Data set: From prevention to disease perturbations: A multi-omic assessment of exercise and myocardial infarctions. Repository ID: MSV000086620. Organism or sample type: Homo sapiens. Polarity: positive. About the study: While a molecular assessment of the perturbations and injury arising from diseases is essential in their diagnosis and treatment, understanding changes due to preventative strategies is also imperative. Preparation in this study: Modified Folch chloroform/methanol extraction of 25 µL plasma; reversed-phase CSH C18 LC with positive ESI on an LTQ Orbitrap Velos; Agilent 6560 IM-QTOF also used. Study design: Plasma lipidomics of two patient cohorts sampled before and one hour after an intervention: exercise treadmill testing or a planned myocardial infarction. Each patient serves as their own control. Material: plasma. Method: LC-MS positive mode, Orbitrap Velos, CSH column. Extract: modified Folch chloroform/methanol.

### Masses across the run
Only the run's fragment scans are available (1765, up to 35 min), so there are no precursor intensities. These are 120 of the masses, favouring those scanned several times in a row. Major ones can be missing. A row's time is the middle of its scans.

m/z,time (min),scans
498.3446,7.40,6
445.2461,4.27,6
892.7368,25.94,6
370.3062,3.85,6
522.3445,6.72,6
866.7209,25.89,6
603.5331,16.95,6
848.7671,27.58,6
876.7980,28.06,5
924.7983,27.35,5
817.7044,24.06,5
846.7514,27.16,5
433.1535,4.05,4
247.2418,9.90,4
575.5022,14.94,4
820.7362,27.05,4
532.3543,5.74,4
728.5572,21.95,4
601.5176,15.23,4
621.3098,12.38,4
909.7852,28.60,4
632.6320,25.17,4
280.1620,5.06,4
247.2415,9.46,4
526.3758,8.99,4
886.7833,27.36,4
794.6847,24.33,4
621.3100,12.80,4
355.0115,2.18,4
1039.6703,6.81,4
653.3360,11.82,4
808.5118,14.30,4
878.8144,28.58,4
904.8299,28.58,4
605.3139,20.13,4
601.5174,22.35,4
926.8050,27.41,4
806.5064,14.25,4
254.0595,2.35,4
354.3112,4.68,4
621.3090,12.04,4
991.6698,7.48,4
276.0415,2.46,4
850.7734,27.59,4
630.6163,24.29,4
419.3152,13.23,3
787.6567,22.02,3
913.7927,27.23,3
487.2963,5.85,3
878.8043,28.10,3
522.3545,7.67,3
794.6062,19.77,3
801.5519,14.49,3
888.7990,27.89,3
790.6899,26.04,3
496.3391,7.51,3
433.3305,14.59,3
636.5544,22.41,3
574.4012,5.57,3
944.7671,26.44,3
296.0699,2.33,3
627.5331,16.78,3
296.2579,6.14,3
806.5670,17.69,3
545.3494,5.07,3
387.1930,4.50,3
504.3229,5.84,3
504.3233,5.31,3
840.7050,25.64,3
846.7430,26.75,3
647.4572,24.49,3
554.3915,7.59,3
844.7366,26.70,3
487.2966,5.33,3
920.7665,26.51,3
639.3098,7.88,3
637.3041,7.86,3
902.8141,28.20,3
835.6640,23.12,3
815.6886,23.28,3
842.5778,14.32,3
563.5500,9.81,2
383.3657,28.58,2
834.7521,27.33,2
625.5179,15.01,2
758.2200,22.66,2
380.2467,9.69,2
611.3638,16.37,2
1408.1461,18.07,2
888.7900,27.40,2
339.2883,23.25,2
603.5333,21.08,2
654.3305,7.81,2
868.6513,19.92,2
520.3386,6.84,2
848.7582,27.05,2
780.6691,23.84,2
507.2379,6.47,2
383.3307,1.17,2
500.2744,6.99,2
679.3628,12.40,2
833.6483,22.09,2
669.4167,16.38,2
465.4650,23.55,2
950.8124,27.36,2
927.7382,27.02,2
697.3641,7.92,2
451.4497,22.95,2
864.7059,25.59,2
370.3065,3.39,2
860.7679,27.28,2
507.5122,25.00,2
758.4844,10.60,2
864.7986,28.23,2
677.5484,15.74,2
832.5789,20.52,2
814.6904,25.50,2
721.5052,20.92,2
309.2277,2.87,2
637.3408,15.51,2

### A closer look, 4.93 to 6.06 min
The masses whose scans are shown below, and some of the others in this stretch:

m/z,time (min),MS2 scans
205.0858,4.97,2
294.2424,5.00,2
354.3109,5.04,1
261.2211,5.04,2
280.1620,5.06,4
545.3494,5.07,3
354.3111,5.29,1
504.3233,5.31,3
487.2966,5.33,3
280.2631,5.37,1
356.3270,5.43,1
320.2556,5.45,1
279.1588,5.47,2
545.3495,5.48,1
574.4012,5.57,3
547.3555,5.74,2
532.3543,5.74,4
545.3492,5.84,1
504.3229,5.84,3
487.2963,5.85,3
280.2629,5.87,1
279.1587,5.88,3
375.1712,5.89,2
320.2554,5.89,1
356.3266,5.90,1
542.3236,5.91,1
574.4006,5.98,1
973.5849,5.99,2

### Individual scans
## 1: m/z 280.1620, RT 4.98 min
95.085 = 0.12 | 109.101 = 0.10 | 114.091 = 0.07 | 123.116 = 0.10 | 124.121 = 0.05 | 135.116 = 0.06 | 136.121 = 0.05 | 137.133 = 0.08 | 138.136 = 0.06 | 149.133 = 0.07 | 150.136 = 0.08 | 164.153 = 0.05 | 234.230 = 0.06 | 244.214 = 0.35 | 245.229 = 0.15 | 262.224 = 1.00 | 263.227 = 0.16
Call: By mass alone: 123.116 C9H15+, 109.101 C8H13+, 95.085 C7H11+.

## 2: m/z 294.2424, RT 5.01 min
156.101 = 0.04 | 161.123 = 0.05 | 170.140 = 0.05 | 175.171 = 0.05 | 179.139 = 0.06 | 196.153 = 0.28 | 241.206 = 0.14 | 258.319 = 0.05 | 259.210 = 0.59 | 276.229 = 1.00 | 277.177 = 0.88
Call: Ion formula probably C18H32NO2+. Some main peaks are unassigned, so the spectrum may be mixed.

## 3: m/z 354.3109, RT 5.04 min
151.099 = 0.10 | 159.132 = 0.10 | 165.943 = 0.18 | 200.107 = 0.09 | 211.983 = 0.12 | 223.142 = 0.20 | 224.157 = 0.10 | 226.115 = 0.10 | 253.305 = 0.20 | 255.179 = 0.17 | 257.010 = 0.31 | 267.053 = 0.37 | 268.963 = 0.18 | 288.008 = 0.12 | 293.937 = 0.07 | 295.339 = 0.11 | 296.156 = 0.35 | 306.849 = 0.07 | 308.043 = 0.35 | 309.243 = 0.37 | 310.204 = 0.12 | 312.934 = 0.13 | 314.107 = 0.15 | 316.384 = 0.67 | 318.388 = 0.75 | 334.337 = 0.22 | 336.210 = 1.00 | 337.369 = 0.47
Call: Ion formula probably C20H40N3O2+. A better scan would help confirm this. Some main peaks are unassigned, so the spectrum may be mixed.

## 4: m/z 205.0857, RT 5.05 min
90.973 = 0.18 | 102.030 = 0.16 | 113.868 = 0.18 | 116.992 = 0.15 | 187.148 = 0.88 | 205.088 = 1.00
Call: Ion formula probably C12H13O3+.

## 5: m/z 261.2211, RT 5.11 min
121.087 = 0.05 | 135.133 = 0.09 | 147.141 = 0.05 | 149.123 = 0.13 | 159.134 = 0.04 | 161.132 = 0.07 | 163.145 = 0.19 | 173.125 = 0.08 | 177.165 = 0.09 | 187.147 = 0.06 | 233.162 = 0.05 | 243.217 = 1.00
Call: Likely formula C18H28O ([M+H]+, ion C18H29O+). Some main peaks are unassigned, so the spectrum may be mixed.

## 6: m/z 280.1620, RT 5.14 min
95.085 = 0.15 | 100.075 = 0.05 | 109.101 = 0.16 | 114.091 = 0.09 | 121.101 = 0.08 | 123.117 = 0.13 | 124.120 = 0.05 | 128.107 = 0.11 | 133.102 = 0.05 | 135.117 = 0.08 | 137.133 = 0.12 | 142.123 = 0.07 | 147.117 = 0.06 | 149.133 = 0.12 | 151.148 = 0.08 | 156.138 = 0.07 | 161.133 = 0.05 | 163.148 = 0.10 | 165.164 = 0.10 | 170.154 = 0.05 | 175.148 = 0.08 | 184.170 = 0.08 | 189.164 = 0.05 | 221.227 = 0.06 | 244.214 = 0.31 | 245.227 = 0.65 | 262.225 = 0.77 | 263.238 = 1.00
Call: By mass alone: 170.154 C10H20NO+, 142.123 C8H16NO+, 128.107 C7H14NO+, 123.117 C9H15+, 121.101 C9H13+, 114.091 C6H12NO+, 109.101 C8H13+, 95.085 C7H11+.

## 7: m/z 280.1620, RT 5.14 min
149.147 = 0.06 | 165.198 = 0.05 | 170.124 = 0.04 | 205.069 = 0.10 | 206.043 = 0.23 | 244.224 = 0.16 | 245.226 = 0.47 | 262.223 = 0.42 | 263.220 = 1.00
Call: Ion formula probably C16H23O4+. What was isolated is the M+1 isotope of that ion.

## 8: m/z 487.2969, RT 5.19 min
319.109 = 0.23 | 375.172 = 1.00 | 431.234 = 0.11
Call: Tentatively CC(C)(C)c1cc2c(c(C(C)(C)C)c1)OP(=O)(O)Oc1c(cc(C(C)(C)C)cc1C(C)(C)C)C2 (C29H43O4P, [M+H]+).
Possible structures for C29H43O4P [M+H]+ (probability):
- 0.54 CC(C)(C)c1cc2c(c(C(C)(C)C)c1)OP(=O)(O)Oc1c(cc(C(C)(C)C)cc1C(C)(C)C)C2
- 0.04 CC(C)(C)c1ccc2c(C(C)(C)C)c1Cc1c(C(C)(C)C)ccc(c1C(C)(C)C)OP(=O)(O)O2
- 0.04 COP1(=O)Oc2c(cc(C(C)(C)C)cc2C(C)(C)C)-c2cc(C(C)(C)C)cc(C(C)(C)C)c2O1
- 0.04 CC(C)(C)c1cc2c(c(C(C)(C)C)c1)Cc1c(cc(C(C)(C)C)cc1C(C)(C)C)OP(=O)(O)O2
- 0.34 not listed
Annotated peaks:
- 319.109 C17H20O4P+
- 375.172 C21H28O4P+
- 431.234 C25H36O4P+ (loss of C4H8)

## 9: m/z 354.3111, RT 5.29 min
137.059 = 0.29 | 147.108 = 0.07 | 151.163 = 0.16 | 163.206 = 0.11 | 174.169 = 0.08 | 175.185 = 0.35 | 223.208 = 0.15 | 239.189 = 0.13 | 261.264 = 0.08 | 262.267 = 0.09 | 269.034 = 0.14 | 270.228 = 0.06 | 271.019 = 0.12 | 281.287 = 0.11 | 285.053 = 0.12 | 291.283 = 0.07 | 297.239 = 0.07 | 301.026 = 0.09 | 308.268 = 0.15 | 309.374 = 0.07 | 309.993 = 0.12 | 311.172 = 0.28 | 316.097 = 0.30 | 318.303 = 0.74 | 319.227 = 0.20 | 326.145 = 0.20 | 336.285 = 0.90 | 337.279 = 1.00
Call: Reads as siloxane background ion. A better scan would help confirm this.

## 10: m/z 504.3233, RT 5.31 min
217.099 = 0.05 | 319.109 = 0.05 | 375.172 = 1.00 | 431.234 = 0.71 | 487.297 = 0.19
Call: Elutes with scan 8, and together they fit one molecule, C29H43O4P, as [M+H]+ there and [M+NH4]+ here. So this ion is probably C29H47NO4P+.
Possible structures for C29H43O4P [M+NH4]+ (probability):
- 0.47 CC(C)(C)c1cc2c(c(C(C)(C)C)c1)OP(=O)(O)Oc1c(cc(C(C)(C)C)cc1C(C)(C)C)C2
- 0.53 not listed
Annotated peaks:
- 217.099 C10H18O3P+
- 319.109 C17H20O4P+
- 375.172 C21H28O4P+
- 431.234 C25H36O4P+ (loss of C4H11N)
- 487.297 C29H44O4P+ (loss of NH3)

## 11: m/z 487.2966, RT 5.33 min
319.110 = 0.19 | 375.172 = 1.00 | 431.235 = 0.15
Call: Tentatively CC(C)(C)c1cc2c(c(C(C)(C)C)c1)OP(=O)(O)Oc1c(cc(C(C)(C)C)cc1C(C)(C)C)C2 (C29H43O4P, [M+H]+). Likely class: Organic phosphoric acids and derivatives.
Possible structures for C29H43O4P [M+H]+ (probability):
- 0.54 CC(C)(C)c1cc2c(c(C(C)(C)C)c1)OP(=O)(O)Oc1c(cc(C(C)(C)C)cc1C(C)(C)C)C2
- 0.04 CC(C)(C)c1ccc2c(C(C)(C)C)c1Cc1c(C(C)(C)C)ccc(c1C(C)(C)C)OP(=O)(O)O2
- 0.04 COP1(=O)Oc2c(cc(C(C)(C)C)cc2C(C)(C)C)-c2cc(C(C)(C)C)cc(C(C)(C)C)c2O1
- 0.04 CC(C)(C)c1cc2c(c(C(C)(C)C)c1)Cc1c(cc(C(C)(C)C)cc1C(C)(C)C)OP(=O)(O)O2
- 0.34 not listed
Annotated peaks:
- 319.110 C17H20O4P+
- 375.172 C21H28O4P+
- 431.235 C25H36O4P+ (loss of C4H8)

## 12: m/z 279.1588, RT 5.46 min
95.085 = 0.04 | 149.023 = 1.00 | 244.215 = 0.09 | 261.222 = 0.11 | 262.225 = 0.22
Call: Likely formula C16H22O4 ([M+H]+, ion C16H23O4+).
Annotated peaks:
- 95.085 C7H11+
- 149.023 C8H5O3+

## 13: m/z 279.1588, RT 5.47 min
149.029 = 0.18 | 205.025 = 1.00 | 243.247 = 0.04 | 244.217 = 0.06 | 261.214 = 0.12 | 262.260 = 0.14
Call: Ion formula C16H23O4+; adduct and structure open. A better scan would help confirm this. Some main peaks are unassigned, so the spectrum may be mixed.

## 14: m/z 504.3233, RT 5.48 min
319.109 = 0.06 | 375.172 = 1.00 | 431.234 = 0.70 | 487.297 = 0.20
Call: This mass peaks at the same time as that of scan 8, and together they fit one molecule, C29H43O4P, as [M+H]+ there and [M+NH4]+ here. That would make the ion C29H47NO4P+.
Possible structures for C29H43O4P [M+NH4]+ (probability):
- 0.47 CC(C)(C)c1cc2c(c(C(C)(C)C)c1)OP(=O)(O)Oc1c(cc(C(C)(C)C)cc1C(C)(C)C)C2
- 0.53 not listed
Annotated peaks:
- 319.109 C17H20O4P+
- 375.172 C21H28O4P+
- 431.234 C25H36O4P+ (loss of C4H11N)
- 487.297 C29H44O4P+ (loss of NH3)

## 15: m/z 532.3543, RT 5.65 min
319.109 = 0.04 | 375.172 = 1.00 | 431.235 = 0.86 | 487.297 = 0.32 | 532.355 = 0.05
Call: Tentative formulas, best first: C31H51NO4P+ 0.20. Neutral losses: C2H7N to 487.297.

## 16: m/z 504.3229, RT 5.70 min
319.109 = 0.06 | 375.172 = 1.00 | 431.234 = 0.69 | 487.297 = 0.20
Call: Ion formula probably C29H47NO4P+.
Possible structures for C29H43O4P [M+NH4]+ (probability):
- 0.47 CC(C)(C)c1cc2c(c(C(C)(C)C)c1)OP(=O)(O)Oc1c(cc(C(C)(C)C)cc1C(C)(C)C)C2
- 0.53 not listed
Annotated peaks:
- 319.109 C17H20O4P+
- 375.172 C21H28O4P+
- 431.234 C25H36O4P+ (loss of C4H11N)
- 487.297 C29H44O4P+ (loss of NH3)

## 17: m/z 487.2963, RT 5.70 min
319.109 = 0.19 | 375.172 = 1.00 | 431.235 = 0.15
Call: Tentatively CC(C)(C)c1cc2c(c(C(C)(C)C)c1)OP(=O)(O)Oc1c(cc(C(C)(C)C)cc1C(C)(C)C)C2 (C29H43O4P, [M+H]+). Likely class: Organic phosphoric acids and derivatives.
Possible structures for C29H43O4P [M+H]+ (probability):
- 0.54 CC(C)(C)c1cc2c(c(C(C)(C)C)c1)OP(=O)(O)Oc1c(cc(C(C)(C)C)cc1C(C)(C)C)C2
- 0.04 CC(C)(C)c1ccc2c(C(C)(C)C)c1Cc1c(C(C)(C)C)ccc(c1C(C)(C)C)OP(=O)(O)O2
- 0.04 COP1(=O)Oc2c(cc(C(C)(C)C)cc2C(C)(C)C)-c2cc(C(C)(C)C)cc(C(C)(C)C)c2O1
- 0.04 CC(C)(C)c1cc2c(c(C(C)(C)C)c1)Cc1c(cc(C(C)(C)C)cc1C(C)(C)C)OP(=O)(O)O2
- 0.34 not listed
Annotated peaks:
- 319.109 C17H20O4P+
- 375.172 C21H28O4P+
- 431.235 C25H36O4P+ (loss of C4H8)

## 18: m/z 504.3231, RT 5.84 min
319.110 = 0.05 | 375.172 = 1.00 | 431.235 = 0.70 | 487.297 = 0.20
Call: Appears at about the same time as scan 17, and together they fit one molecule, C29H43O4P, as [M+H]+ there and [M+NH4]+ here. The ion is then C29H47NO4P+.
Possible structures for C29H43O4P [M+NH4]+ (probability):
- 0.47 CC(C)(C)c1cc2c(c(C(C)(C)C)c1)OP(=O)(O)Oc1c(cc(C(C)(C)C)cc1C(C)(C)C)C2
- 0.53 not listed
Annotated peaks:
- 319.110 C17H20O4P+
- 375.172 C21H28O4P+
- 431.235 C25H36O4P+ (loss of C4H11N)
- 487.297 C29H44O4P+ (loss of NH3)

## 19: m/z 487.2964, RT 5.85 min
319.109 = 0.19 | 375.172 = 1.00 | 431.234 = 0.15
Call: Tentatively CC(C)(C)c1cc2c(c(C(C)(C)C)c1)OP(=O)(O)Oc1c(cc(C(C)(C)C)cc1C(C)(C)C)C2 (C29H43O4P, [M+H]+).
Possible structures for C29H43O4P [M+H]+ (probability):
- 0.54 CC(C)(C)c1cc2c(c(C(C)(C)C)c1)OP(=O)(O)Oc1c(cc(C(C)(C)C)cc1C(C)(C)C)C2
- 0.04 CC(C)(C)c1ccc2c(C(C)(C)C)c1Cc1c(C(C)(C)C)ccc(c1C(C)(C)C)OP(=O)(O)O2
- 0.04 COP1(=O)Oc2c(cc(C(C)(C)C)cc2C(C)(C)C)-c2cc(C(C)(C)C)cc(C(C)(C)C)c2O1
- 0.04 CC(C)(C)c1cc2c(c(C(C)(C)C)c1)Cc1c(cc(C(C)(C)C)cc1C(C)(C)C)OP(=O)(O)O2
- 0.34 not listed
Annotated peaks:
- 319.109 C17H20O4P+
- 375.172 C21H28O4P+
- 431.234 C25H36O4P+ (loss of C4H8)

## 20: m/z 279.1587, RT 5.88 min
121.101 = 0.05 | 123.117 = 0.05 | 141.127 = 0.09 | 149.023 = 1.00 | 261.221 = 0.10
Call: Likely formula C16H22O4 ([M+H]+, ion C16H23O4+).
Annotated peaks:
- 121.101 C9H13+
- 123.117 C9H15+
- 141.127 C9H17O+
- 149.023 C8H5O3+

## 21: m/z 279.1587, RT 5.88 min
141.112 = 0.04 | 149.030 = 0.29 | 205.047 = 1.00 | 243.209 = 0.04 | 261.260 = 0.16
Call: Ion formula C16H23O4+; adduct and structure open. A better scan would help confirm this. Some main peaks are unassigned, so the spectrum may be mixed.

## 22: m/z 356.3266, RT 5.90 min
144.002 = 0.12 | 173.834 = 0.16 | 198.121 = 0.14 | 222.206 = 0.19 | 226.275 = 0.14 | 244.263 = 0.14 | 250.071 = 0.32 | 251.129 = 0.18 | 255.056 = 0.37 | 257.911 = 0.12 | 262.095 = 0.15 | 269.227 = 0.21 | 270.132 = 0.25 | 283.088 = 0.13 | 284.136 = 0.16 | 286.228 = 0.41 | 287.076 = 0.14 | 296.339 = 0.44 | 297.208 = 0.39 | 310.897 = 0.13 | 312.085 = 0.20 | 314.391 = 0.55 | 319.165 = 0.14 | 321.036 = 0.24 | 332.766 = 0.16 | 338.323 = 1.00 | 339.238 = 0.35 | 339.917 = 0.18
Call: No annotation.

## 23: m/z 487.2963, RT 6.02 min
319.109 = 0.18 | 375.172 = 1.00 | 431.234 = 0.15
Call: Tentatively CC(C)(C)c1cc2c(c(C(C)(C)C)c1)OP(=O)(O)Oc1c(cc(C(C)(C)C)cc1C(C)(C)C)C2 (C29H43O4P, [M+H]+).
Possible structures for C29H43O4P [M+H]+ (probability):
- 0.54 CC(C)(C)c1cc2c(c(C(C)(C)C)c1)OP(=O)(O)Oc1c(cc(C(C)(C)C)cc1C(C)(C)C)C2
- 0.04 CC(C)(C)c1ccc2c(C(C)(C)C)c1Cc1c(C(C)(C)C)ccc(c1C(C)(C)C)OP(=O)(O)O2
- 0.04 COP1(=O)Oc2c(cc(C(C)(C)C)cc2C(C)(C)C)-c2cc(C(C)(C)C)cc(C(C)(C)C)c2O1
- 0.04 CC(C)(C)c1cc2c(c(C(C)(C)C)c1)Cc1c(cc(C(C)(C)C)cc1C(C)(C)C)OP(=O)(O)O2
- 0.34 not listed
Annotated peaks:
- 319.109 C17H20O4P+
- 375.172 C21H28O4P+
- 431.234 C25H36O4P+ (loss of C4H8)

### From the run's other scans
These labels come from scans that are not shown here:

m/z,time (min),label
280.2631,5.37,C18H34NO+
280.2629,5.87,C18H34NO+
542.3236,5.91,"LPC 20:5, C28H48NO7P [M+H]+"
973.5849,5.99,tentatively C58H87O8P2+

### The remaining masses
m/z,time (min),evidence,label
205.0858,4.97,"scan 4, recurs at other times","tentatively C12H13O3+ (perhaps background, or a peak's tail)"
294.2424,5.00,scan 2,tentatively C18H32NO2+ (the spectrum may be mixed)
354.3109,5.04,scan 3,tentatively C20H40N3O2+ (the spectrum may be mixed)
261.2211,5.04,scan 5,probably C18H28O [M+H]+ (the spectrum may be mixed)
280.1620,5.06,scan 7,perhaps an isotope peak of C16H23O4+
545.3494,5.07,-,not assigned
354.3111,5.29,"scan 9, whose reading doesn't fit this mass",not assigned
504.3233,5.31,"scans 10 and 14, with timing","probably [M+NH4]+ of the molecule that gives 487.2966 (C29H43O4P), usually a lab contaminant"
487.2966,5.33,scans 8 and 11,"tentatively CC(C)(C)c1cc2c(c(C(C)(C)C)c1)OP(=O)(O)Oc1c(cc(C(C)(C)C)cc1C(C)(C)C)C2, C29H43O4P [M+H]+, usually a lab contaminant"
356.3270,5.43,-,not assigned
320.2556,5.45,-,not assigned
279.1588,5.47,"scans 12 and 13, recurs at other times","probably C16H22O4 [M+H]+ (perhaps background, or a peak's tail)"
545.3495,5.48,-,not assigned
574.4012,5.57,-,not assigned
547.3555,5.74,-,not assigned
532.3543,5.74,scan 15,not assigned
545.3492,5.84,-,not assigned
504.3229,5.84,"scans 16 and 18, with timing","probably [M+NH4]+ of the molecule that gives 487.2963 (C29H43O4P), usually a lab contaminant"
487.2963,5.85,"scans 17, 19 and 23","tentatively CC(C)(C)c1cc2c(c(C(C)(C)C)c1)OP(=O)(O)Oc1c(cc(C(C)(C)C)cc1C(C)(C)C)C2, C29H43O4P [M+H]+, usually a lab contaminant"
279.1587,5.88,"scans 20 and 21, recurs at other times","probably C16H22O4 [M+H]+ (perhaps background, or a peak's tail)"
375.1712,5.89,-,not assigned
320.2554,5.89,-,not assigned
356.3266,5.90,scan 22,not assigned
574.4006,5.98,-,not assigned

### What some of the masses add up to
- At 5.33 min, 2 masses probably come from one molecule, tentatively CC(C)(C)c1cc2c(c(C(C)(C)C)c1)OP(=O)(O)Oc1c(cc(C(C)(C)C)cc1C(C)(C)C)C2 (C29H43O4P), usually a lab contaminant: 487.2966 [M+H]+ and 504.3233 [M+NH4]+.
- At 5.85 min, 2 masses probably come from one molecule, tentatively CC(C)(C)c1cc2c(c(C(C)(C)C)c1)OP(=O)(O)Oc1c(cc(C(C)(C)C)cc1C(C)(C)C)C2 (C29H43O4P), usually a lab contaminant: 487.2963 [M+H]+ and 504.3229 [M+NH4]+.